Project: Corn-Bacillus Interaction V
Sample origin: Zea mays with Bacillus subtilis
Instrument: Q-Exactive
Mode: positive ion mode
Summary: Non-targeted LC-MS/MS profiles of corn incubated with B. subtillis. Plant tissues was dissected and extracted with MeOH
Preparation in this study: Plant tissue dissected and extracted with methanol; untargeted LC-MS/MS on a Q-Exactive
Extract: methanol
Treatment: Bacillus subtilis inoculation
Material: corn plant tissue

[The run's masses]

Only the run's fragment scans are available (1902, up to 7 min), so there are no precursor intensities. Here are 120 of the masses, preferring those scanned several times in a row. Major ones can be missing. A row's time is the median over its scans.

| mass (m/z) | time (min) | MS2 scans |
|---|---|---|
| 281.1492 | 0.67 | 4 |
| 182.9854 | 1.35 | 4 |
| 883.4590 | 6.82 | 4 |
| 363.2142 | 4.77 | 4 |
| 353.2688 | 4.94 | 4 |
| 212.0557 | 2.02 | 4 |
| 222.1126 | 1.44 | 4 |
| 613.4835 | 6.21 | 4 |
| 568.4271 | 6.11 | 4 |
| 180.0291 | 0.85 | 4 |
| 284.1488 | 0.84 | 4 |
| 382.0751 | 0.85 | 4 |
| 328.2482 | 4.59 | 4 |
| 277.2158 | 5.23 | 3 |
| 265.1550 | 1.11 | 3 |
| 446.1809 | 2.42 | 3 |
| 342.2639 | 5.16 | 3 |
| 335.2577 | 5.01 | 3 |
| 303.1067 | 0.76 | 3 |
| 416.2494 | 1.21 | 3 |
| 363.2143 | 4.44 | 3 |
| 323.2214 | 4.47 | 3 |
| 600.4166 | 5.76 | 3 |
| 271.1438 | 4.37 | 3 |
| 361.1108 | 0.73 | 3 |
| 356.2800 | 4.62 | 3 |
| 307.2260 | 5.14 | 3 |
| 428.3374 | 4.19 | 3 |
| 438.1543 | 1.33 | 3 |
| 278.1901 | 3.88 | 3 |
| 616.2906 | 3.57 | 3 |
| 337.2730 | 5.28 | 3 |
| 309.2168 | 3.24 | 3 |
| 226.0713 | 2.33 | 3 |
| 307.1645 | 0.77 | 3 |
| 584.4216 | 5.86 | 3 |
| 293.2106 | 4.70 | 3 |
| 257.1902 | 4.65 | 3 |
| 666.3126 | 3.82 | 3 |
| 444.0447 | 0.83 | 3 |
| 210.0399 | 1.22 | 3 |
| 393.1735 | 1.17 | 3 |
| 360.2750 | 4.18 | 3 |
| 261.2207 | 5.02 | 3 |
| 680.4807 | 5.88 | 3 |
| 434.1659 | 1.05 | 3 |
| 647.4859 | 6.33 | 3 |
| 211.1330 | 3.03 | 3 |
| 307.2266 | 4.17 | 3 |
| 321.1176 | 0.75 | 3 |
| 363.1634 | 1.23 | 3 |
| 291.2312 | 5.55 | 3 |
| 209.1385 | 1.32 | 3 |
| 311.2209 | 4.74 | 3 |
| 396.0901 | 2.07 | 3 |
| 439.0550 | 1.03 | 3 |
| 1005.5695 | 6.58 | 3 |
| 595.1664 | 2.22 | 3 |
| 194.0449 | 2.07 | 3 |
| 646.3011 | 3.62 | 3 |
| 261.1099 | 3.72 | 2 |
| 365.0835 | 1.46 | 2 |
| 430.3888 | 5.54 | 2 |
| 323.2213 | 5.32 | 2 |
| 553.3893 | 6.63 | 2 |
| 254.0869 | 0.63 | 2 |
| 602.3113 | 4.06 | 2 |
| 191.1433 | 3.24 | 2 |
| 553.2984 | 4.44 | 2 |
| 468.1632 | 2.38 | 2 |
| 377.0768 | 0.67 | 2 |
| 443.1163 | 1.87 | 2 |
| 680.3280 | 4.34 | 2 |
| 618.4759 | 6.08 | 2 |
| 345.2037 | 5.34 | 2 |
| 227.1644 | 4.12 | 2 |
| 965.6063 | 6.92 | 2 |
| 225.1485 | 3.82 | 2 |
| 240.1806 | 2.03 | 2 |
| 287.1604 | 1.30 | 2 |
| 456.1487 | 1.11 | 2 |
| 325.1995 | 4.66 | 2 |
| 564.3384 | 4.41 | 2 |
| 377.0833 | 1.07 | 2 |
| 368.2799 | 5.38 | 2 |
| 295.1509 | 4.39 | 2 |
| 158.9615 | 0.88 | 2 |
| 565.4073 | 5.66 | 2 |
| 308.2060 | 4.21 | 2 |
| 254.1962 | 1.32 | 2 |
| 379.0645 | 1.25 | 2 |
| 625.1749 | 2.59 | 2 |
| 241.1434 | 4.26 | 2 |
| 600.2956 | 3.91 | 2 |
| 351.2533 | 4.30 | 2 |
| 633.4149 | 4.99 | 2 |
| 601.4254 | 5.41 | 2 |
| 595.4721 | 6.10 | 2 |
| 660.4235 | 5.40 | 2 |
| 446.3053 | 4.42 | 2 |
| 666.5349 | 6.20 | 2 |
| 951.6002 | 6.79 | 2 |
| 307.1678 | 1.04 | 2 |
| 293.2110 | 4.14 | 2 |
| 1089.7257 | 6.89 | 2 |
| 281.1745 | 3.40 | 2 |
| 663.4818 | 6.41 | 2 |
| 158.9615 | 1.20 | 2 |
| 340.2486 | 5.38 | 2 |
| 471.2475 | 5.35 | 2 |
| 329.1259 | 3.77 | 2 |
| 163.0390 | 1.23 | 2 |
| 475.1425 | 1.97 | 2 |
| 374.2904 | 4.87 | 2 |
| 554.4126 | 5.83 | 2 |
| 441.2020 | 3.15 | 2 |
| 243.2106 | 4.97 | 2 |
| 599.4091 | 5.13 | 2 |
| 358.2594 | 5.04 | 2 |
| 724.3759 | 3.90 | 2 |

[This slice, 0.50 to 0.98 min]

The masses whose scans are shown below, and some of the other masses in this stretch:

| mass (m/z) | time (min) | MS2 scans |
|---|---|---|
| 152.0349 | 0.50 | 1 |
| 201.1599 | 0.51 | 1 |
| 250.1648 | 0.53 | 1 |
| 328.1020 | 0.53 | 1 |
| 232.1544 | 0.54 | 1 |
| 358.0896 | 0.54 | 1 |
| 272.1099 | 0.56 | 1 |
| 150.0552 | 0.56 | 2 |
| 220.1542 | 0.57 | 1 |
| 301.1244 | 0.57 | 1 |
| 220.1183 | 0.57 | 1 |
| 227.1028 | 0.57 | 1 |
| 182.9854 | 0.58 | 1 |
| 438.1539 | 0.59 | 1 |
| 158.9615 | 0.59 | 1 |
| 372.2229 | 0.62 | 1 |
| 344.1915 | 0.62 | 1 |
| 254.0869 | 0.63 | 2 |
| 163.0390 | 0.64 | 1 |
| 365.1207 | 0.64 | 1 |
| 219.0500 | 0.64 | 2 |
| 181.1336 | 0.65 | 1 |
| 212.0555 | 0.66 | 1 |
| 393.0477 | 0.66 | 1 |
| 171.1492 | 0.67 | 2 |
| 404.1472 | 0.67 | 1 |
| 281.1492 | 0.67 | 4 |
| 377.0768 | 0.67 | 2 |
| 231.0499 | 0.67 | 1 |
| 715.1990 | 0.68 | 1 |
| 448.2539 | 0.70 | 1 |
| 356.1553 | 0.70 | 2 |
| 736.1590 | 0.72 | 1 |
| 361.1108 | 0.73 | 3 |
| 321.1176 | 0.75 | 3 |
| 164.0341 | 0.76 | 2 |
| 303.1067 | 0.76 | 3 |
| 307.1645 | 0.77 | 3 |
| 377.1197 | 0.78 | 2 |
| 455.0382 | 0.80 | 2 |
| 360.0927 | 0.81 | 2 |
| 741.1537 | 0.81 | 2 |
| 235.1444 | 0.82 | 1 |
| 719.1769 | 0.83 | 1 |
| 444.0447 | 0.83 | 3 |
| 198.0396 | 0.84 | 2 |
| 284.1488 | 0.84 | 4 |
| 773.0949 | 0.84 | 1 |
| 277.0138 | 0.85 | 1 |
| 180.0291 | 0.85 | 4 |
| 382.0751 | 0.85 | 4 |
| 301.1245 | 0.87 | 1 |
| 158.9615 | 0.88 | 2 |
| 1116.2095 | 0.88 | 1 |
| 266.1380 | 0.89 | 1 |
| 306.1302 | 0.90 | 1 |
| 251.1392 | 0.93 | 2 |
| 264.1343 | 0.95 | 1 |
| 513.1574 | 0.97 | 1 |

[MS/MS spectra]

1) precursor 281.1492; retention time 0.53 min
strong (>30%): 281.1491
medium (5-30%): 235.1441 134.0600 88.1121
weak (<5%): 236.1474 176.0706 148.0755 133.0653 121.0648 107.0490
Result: Tentative composition C14H21N2O4+. Estimated probability 0.90. Likely class: Carboxylic acids and derivatives.
Chance of each structure for C14H20N2O4 [M+H]+: 0.17 CCC(C)C(N=Cc1c(CO)cnc(C)c1O)C(=O)O; 0.03 Val-Tyr, CC(C)C(N)C(=O)NC(Cc1ccc(O)cc1)C(=O)O; 0.80 something else
Annotated peaks: 88.1121 C5H14N+; 107.0490 C7H7O+; 121.0648 C8H9O+; 133.0653 C9H9O+; 134.0600 C8H8NO+; 148.0755 C9H10NO+; 176.0706 C10H10NO2+; 235.1441 C13H19N2O2+ (loss of CH2O2); 281.1491 C14H21N2O4+ (precursor)

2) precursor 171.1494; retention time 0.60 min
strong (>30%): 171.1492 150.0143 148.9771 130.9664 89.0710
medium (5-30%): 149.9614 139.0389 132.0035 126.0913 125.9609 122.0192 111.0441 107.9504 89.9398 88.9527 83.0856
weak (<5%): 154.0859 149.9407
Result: Tentative composition C9H19N2O+. This spectrum alone may not be enough to confirm it. Some main peaks are unassigned, so the spectrum may be mixed.

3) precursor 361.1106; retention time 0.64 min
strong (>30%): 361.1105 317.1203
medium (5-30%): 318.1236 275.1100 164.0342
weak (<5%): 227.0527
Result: Ion C13H22NaO10+, likely [M+Na]+ of C13H22O10; structure open. Estimated probability 0.98.
Annotated peaks: 227.0527 C8H12NaO6+; 275.1100 C10H20NaO7+ (loss of C3H2O3); 317.1203 C12H22NaO8+ (loss of CO2); 361.1105 C13H22NaO10+ (precursor)

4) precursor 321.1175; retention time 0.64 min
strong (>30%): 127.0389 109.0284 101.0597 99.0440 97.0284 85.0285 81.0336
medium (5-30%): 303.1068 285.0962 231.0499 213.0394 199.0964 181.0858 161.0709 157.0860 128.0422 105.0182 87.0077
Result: Composition C13H21O9+; not identified further. Estimated probability 0.99.
Annotated peaks: 81.0336 C5H5O+; 85.0285 C4H5O2+; 87.0077 C3H3O3+; 97.0284 C5H5O2+; 99.0440 C5H7O2+; 101.0597 C5H9O2+; 105.0182 C3H5O4+; 109.0284 C6H5O2+; 127.0389 C6H7O3+; 157.0860 C8H13O3+; 181.0858 C10H13O3+; 199.0964 C10H15O4+; 231.0499 C9H11O7+ (loss of C4H10O2); 285.0962 C13H17O7+ (loss of 2 H2O); 303.1068 C13H19O8+ (loss of H2O)

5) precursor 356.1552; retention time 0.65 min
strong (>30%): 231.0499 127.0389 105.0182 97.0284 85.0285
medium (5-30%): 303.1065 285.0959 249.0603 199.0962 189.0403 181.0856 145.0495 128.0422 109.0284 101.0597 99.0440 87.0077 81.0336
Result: Comes out with scan 3, and the two masses fit one molecule, C13H22O10, as [M+Na]+ there and [M+NH4]+ here. That would make the ion C13H26NO10+.
Annotated peaks: 81.0336 C5H5O+; 85.0285 C4H5O2+; 87.0077 C3H3O3+; 97.0284 C5H5O2+; 99.0440 C5H7O2+; 101.0597 C5H9O2+; 105.0182 C3H5O4+; 109.0284 C6H5O2+; 127.0389 C6H7O3+; 145.0495 C6H9O4+; 181.0856 C10H13O3+; 189.0403 C7H9O6+; 199.0962 C10H15O4+; 285.0959 C13H17O7+; 303.1065 C13H19O8+ (loss of 2 H2O + NH3)

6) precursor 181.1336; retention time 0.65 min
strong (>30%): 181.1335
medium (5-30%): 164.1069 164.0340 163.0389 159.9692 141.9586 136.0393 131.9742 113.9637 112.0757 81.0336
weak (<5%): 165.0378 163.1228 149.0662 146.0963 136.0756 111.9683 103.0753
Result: Tentative composition C10H17N2O+. This spectrum alone may not be enough to confirm it.

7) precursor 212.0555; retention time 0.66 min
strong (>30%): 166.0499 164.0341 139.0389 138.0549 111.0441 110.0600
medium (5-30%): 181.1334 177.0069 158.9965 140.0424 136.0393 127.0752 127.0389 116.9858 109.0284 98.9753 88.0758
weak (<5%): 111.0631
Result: Ion C9H10NO5+, likely [M+H]+ of C9H9NO5; structure open. Estimated probability 0.97.
Chance of each structure for C9H9NO5 [M+H]+: 0.25 DIMBOA, COc1ccc2c(c1)OC(O)C(=O)N2O; 0.04 2,5-dihydroxy-7-methoxy-4H-1,4-benzoxazin-3-one, COc1cc(O)c2c(c1)OC(O)C(=O)N2; 0.71 something else
Annotated peaks: 109.0284 C6H5O2+; 110.0600 C6H8NO+; 111.0441 C6H7O2+; 127.0389 C6H7O3+ (loss of C3H3NO2); 136.0393 C7H6NO2+ (loss of C2H4O3); 138.0549 C7H8NO2+ (loss of C2H2O3); 139.0389 C7H7O3+ (loss of C2H3NO2); 164.0341 C8H6NO3+ (loss of CH4O2); 166.0499 C8H8NO3+ (loss of CH2O2)

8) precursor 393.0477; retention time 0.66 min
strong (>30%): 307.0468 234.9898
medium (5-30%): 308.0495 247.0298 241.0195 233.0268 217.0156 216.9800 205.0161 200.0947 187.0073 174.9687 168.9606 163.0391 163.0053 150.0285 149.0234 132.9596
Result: Precursor loses C3H2O3 to 307.0468, C6H8O6 to 217.0156. Formula: undetermined. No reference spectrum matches.

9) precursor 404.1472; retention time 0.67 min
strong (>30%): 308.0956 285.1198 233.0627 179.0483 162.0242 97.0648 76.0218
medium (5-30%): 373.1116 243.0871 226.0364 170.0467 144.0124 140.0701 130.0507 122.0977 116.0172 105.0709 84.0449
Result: Ion C16H26N3O7S+, likely [M+H]+ of C16H25N3O7S; structure open. Estimated probability 0.88. Likely class: Carboxylic acids and derivatives.
Annotated peaks: 76.0218 C2H6NS+; 84.0449 C4H6NO+; 97.0648 C6H9O+; 105.0709 C8H9+; 116.0172 C4H6NOS+; 130.0507 C5H8NO3+; 140.0701 C7H10NO2+; 144.0124 C5H6NO2S+; 162.0242 C8H6N2S+•; 170.0467 C10H6N2O+•; 233.0627 C13H13O2S+; 243.0871 C11H15O6+; 285.1198 C13H19NO6+•; 308.0956 C15H18NO4S+

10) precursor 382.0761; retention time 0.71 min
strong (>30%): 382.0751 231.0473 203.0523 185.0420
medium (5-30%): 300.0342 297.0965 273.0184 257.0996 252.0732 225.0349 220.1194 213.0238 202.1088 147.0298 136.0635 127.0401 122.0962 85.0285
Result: Ion C14H17NNaO10+, likely [M+Na]+ of C14H17NO10; structure open. This ion alone may not settle the call. Estimated probability 0.72.
Annotated peaks: 85.0285 C4H5O2+; 122.0962 C8H12N+; 147.0298 C5H7O5+; 185.0420 C6H10NaO5+; 203.0523 C6H12NaO6+; 213.0238 C5H9O9+; 231.0473 C7H12NaO7+; 382.0751 C14H17NNaO10+ (precursor)

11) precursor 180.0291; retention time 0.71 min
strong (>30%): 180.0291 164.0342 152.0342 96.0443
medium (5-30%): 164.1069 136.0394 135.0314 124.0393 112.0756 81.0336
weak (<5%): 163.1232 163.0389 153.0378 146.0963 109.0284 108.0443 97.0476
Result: Composition C8H6NO4+; not identified further. Estimated probability 0.98.
Chance of each structure: 0.09 7-hydroxy-4H-1,4-benzoxazine-2,3-dione, O=c1[nH]c2ccc(O)cc2oc1=O as [M+H]+; 0.06 TRIBOA, O=C1C(O)Oc2cc(O)ccc2N1O as [M+H-H2O]+; 0.85 something else
Annotated peaks: 81.0336 C5H5O+ (loss of C3HNO3); 96.0443 C5H6NO+ (loss of C3O3); 108.0443 C6H6NO+ (loss of C2O3); 109.0284 C6H5O2+ (loss of C2HNO2); 124.0393 C6H6NO2+ (loss of C2O2); 135.0314 C7H5NO2+•; 136.0394 C7H6NO2+ (loss of CO2); 152.0342 C7H6NO3+ (loss of CO); 180.0291 C8H6NO4+ (precursor)

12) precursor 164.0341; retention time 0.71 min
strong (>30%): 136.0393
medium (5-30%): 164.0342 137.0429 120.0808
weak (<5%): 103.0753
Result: Composition C8H6NO3+; not identified further. Estimated probability 0.99.
Chance of each structure for C8H5NO3 [M+H]+: 0.13 6-hydroxy-1,3-benzoxazole-2-carbaldehyde, O=Cc1nc2ccc(O)cc2o1; 0.12 5-hydroxy-1,3-benzoxazole-2-carbaldehyde, O=Cc1nc2cc(O)ccc2o1; 0.75 something else
Annotated peaks: 136.0393 C7H6NO2+ (loss of CO); 164.0342 C8H6NO3+ (precursor)

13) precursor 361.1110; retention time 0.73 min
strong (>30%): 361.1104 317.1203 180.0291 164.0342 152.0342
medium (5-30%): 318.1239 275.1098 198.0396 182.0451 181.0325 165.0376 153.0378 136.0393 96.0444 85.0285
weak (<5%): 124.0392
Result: Tentative composition C13H22NaO10+. This scan alone may not settle the call. Some main peaks are unassigned, so the spectrum may be mixed.

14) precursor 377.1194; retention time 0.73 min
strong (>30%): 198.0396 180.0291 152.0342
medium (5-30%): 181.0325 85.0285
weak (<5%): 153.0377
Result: Elutes with scan 10, and the two masses fit one molecule, C14H17NO10, as [M+Na]+ there and [M+NH4]+ here. That would make the ion C14H21N2O10+.
Annotated peaks: 85.0285 C4H5O2+; 152.0342 C7H6NO3+; 180.0291 C8H6NO4+; 198.0396 C8H8NO5+

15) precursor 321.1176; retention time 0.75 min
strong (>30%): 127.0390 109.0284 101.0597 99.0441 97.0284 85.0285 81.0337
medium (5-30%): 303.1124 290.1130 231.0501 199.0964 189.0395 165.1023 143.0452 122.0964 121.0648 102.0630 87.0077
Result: Ion C13H21O9+, likely [M+H]+ of C13H20O9; structure open. Estimated probability 0.79.
Annotated peaks: 81.0337 C5H5O+; 85.0285 C4H5O2+; 87.0077 C3H3O3+; 97.0284 C5H5O2+; 99.0441 C5H7O2+; 101.0597 C5H9O2+; 109.0284 C6H5O2+; 121.0648 C8H9O+; 127.0390 C6H7O3+; 189.0395 C7H9O6+; 199.0964 C10H15O4+; 231.0501 C9H11O7+ (loss of C4H10O2)

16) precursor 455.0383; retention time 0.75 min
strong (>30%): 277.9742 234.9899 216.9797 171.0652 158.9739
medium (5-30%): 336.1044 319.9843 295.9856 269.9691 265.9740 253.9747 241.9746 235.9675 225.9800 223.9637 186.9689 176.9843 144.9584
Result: Reads as inorganic or metal-containing ion. Estimated probability 0.80.

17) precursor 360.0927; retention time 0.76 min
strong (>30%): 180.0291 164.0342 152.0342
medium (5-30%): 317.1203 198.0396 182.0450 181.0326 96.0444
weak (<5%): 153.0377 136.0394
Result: Elutes with scan 10, and the two masses fit one molecule, C14H17NO10, as [M+Na]+ there and [M+H]+ here. [M+H]+ of C14H17NO10; a weak lead is TRIBOA-glucoside, O=C1C(OC2OC(CO)C(O)C(O)C2O)Oc2cc(O)ccc2N1O or something close to it. Estimated probability 0.54.
Annotated peaks: 96.0444 C5H6NO+; 136.0394 C7H6NO2+; 152.0342 C7H6NO3+; 164.0342 C8H6NO3+; 180.0291 C8H6NO4+; 182.0450 C8H8NO4+; 198.0396 C8H8NO5+

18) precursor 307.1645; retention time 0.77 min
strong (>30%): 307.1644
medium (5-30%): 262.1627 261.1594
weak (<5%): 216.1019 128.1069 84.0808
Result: Tentative composition C16H23N2O4+. This scan alone may not settle the call. Estimated probability 0.80.
Annotated peaks: 84.0808 C5H10N+; 128.1069 C7H14NO+; 216.1019 C13H14NO2+ (loss of C3H9NO2); 261.1594 C15H21N2O2+ (loss of CH2O2); 307.1644 C16H23N2O4+ (precursor)

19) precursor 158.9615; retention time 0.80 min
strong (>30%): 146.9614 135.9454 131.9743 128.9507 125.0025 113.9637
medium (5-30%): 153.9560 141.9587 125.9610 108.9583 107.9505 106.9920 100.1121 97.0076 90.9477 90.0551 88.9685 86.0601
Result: Reads as salt cluster ion. Estimated probability 0.80.

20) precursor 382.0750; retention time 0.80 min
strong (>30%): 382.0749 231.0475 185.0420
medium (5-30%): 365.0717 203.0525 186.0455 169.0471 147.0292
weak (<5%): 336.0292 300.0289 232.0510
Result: Comes out with scan 17, and the two masses fit one molecule, C14H17NO10, as [M+H]+ there and [M+Na]+ here. The ion is then C14H17NNaO10+.
Annotated peaks: 147.0292 C5H7O5+; 169.0471 C6H10NaO4+; 185.0420 C6H10NaO5+; 203.0525 C6H12NaO6+; 231.0475 C7H12NaO7+; 382.0749 C14H17NNaO10+ (precursor)

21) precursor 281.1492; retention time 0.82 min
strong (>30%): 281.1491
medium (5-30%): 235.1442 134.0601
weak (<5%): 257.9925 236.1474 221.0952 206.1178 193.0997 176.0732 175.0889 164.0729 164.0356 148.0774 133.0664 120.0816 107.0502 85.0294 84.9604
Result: Tentative composition C14H21N2O4+. This spectrum alone may not be enough to confirm it. Estimated probability 0.60.
Chance of each structure for C14H20N2O4 [M+H]+: 0.06 CCCNCC(=O)NC(Cc1ccc(O)cc1)C(=O)O; 0.04 CC(C)NCC(=O)NC(Cc1ccc(O)cc1)C(=O)O; 0.04 2-(5-aminopentanoylamino)-3-(4-hydroxyphenyl)propanoic acid, NCCCCC(=O)NC(Cc1ccc(O)cc1)C(=O)O; 0.86 something else
Annotated peaks: 85.0294 C4H5O2+; 120.0816 C8H10N+; 134.0601 C8H8NO+; 206.1178 C12H16NO2+ (loss of C2H5NO2); 235.1442 C13H19N2O2+ (loss of CH2O2); 281.1491 C14H21N2O4+ (precursor)

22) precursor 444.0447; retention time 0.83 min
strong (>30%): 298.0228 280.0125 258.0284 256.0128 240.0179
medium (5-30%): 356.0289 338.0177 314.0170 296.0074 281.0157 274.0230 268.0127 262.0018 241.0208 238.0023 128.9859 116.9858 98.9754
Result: Reads as metal adduct ion. Estimated probability 0.55.

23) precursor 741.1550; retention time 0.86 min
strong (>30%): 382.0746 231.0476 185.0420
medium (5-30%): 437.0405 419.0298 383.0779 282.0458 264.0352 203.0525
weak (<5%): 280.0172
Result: Tentative composition C28H34N2NaO20+. This ion alone may not settle the call. Estimated probability 0.59.
Annotated peaks: 185.0420 C6H10NaO5+; 203.0525 C6H12NaO6+; 231.0476 C7H12NaO7+; 264.0352 C8H10NO9+; 282.0458 C8H12NO10+

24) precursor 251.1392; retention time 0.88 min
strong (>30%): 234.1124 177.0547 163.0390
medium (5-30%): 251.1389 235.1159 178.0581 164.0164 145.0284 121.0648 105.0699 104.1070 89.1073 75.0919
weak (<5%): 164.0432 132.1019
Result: Ion C13H19N2O3+, likely [M+H]+ of C13H18N2O3; structure open. Estimated probability 0.95. Likely class: Cinnamic acids and derivatives.
Chance of each structure for C13H18N2O3 [M+H]+: 0.53 COc1cc(C=CC(=O)NCCCN)ccc1O; 0.05 COc1ccc(C=CC(=O)NCCCN)cc1O (in silico); 0.42 something else
Annotated peaks: 75.0919 C3H11N2+; 89.1073 C4H13N2+; 104.1070 C5H14NO+; 105.0699 C8H9+; 121.0648 C8H9O+; 132.1019 C6H14NO2+; 163.0390 C9H7O3+ (loss of C4H12N2); 177.0547 C10H9O3+ (loss of C3H10N2); 234.1124 C13H16NO3+ (loss of NH3); 251.1389 C13H19N2O3+ (precursor)

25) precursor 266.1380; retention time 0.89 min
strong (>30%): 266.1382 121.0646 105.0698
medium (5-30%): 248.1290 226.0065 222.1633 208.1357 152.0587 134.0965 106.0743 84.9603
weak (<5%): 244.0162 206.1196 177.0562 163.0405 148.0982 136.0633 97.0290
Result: Composition C14H20NO4+; not identified further. Estimated probability 0.96.
Annotated peaks: 97.0290 C5H5O2+; 105.0698 C8H9+; 121.0646 C8H9O+; 134.0965 C9H12N+; 248.1290 C14H18NO3+ (loss of H2O); 266.1382 C14H20NO4+ (precursor)

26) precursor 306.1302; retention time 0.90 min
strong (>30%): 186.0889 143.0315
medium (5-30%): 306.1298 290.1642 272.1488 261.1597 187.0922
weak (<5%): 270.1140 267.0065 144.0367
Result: Ion C14H21NNaO5+, likely [M+Na]+ of C14H21NO5; structure open. Estimated probability 0.99.
Chance of each structure for C14H21NO5 [M+Na]+: 0.19 3,4,5,6-tetrahydroxy-2-(2-phenylethylamino)hexanal, O=CC(NCCc1ccccc1)C(O)C(O)C(O)CO; 0.81 something else
Annotated peaks: 143.0315 C4H8NaO4+; 186.0889 C10H13NNaO+; 306.1298 C14H21NNaO5+ (precursor)

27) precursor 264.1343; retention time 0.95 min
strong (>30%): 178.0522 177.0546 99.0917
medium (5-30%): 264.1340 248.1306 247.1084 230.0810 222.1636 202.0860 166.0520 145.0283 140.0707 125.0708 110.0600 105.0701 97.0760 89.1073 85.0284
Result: Ion C13H18N3O3+, likely [M+H]+ of C13H17N3O3; structure open. Estimated probability 0.83.
Annotated peaks: 85.0284 C4H5O2+; 89.1073 C4H13N2+; 97.0760 C5H9N2+; 99.0917 C5H11N2+; 105.0701 C8H9+; 110.0600 C6H8NO+; 125.0708 C6H9N2O+; 140.0707 C7H10NO2+; 145.0283 C9H5O2+; 166.0520 C11H6N2+•; 177.0546 C10H9O3+ (loss of C3H9N3); 202.0860 C12H12NO2+ (loss of CH6N2O); 247.1084 C13H15N2O3+ (loss of NH3); 264.1340 C13H18N3O3+ (precursor)

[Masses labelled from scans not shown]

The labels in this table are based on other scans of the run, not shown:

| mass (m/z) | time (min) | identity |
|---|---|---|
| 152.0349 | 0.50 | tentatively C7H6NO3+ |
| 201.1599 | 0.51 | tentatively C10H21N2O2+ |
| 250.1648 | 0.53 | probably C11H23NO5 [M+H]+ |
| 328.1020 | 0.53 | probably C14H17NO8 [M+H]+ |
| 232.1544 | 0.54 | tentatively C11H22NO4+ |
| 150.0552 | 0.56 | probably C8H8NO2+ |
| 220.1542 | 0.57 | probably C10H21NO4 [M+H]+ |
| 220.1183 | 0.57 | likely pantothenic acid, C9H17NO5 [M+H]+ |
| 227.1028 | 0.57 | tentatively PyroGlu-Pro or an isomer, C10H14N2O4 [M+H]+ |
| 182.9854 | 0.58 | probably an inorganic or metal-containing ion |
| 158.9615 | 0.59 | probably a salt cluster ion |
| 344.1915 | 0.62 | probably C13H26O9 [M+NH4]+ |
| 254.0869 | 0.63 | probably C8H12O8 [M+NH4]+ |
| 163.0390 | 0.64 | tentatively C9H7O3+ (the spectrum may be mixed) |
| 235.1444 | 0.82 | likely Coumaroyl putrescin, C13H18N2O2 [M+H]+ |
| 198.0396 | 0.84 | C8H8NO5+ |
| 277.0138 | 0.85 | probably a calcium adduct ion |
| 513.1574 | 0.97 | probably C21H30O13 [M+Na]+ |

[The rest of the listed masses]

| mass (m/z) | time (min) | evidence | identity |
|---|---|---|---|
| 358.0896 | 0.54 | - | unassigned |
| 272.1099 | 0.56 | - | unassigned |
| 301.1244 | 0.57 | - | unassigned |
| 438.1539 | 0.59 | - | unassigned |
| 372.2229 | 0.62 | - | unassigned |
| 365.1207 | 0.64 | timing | probably [M+K]+ of the molecule that gives 344.1915 (C13H26O9) |
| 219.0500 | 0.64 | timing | probably [M+H-H2O]+ of the molecule that gives 254.0869 (C8H12O8) |
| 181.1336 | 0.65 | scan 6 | tentatively C10H17N2O+ |
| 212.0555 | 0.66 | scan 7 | probably C9H9NO5 [M+H]+ |
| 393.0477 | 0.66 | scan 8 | unassigned |
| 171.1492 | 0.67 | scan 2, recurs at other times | tentatively C9H19N2O+ (the spectrum may be mixed) (perhaps background, or a peak's tail) |
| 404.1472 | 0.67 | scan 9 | probably C16H25N3O7S [M+H]+ |
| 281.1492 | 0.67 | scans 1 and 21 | tentatively C14H21N2O4+ |
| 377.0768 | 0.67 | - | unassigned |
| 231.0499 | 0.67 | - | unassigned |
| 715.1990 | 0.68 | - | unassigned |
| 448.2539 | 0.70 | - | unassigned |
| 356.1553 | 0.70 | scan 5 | probably C13H22O10 [M+NH4]+ |
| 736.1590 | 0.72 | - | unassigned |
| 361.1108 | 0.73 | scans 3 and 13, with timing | probably [M+Na]+ of the molecule that gives 356.1553 (C13H22O10) |
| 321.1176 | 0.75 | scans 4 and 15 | probably C13H20O9 [M+H]+ |
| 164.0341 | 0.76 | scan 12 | C8H6NO3+ |
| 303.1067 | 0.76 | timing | probably [M+H-H2O]+ of the molecule that gives 321.1176 (C13H20O9) |
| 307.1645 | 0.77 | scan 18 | tentatively C16H23N2O4+ |
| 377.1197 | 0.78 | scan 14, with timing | probably [M+NH4]+ of the molecule that gives 360.0927 (tentatively TRIBOA-glucoside or an isomer) |
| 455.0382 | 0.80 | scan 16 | probably an inorganic or metal-containing ion |
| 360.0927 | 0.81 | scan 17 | tentatively TRIBOA-glucoside or an isomer, C14H17NO10 [M+H]+ |
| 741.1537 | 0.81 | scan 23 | tentatively C28H34N2NaO20+ |
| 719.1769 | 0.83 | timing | probably [2M+H]+ of the molecule that gives 360.0927 (tentatively TRIBOA-glucoside or an isomer) |
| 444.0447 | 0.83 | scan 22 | probably a metal adduct ion |
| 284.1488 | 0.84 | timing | probably [M+H]+ of the molecule that gives 306.1302 (C14H21NO5) |
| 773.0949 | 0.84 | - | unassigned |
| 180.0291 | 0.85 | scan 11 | C8H6NO4+ |
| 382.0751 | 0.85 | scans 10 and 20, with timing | probably [M+Na]+ of the molecule that gives 360.0927 (tentatively TRIBOA-glucoside or an isomer) |
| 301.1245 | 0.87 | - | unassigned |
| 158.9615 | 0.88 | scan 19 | probably a salt cluster ion |
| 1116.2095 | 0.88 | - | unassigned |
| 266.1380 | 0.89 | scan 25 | C14H20NO4+ |
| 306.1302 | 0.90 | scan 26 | probably C14H21NO5 [M+Na]+ |
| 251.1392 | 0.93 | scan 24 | probably C13H18N2O3 [M+H]+ |
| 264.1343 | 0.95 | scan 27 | probably C13H17N3O3 [M+H]+ |

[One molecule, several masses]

- At 0.62 min, 2 masses probably come from one molecule, C13H26O9: 344.1915 [M+NH4]+ and 365.1207 [M+K]+.
- At 0.63 min, 2 masses probably come from one molecule, C8H12O8: 254.0869 [M+NH4]+ and 219.0500 [M+H-H2O]+.
- At 0.70 min, 2 masses probably come from one molecule, C13H22O10: 356.1553 [M+NH4]+ and 361.1108 [M+Na]+.
- At 0.75 min, 2 masses probably come from one molecule, C13H20O9: 321.1176 [M+H]+ and 303.1067 [M+H-H2O]+.
- At 0.81 min, 4 masses probably come from one molecule, tentatively TRIBOA-glucoside or an isomer (C14H17NO10): 360.0927 [M+H]+, 382.0751 [M+Na]+, 377.1197 [M+NH4]+ and 719.1769 [2M+H]+.
- At 0.90 min, 2 masses probably come from one molecule, C14H21NO5: 306.1302 [M+Na]+ and 284.1488 [M+H]+.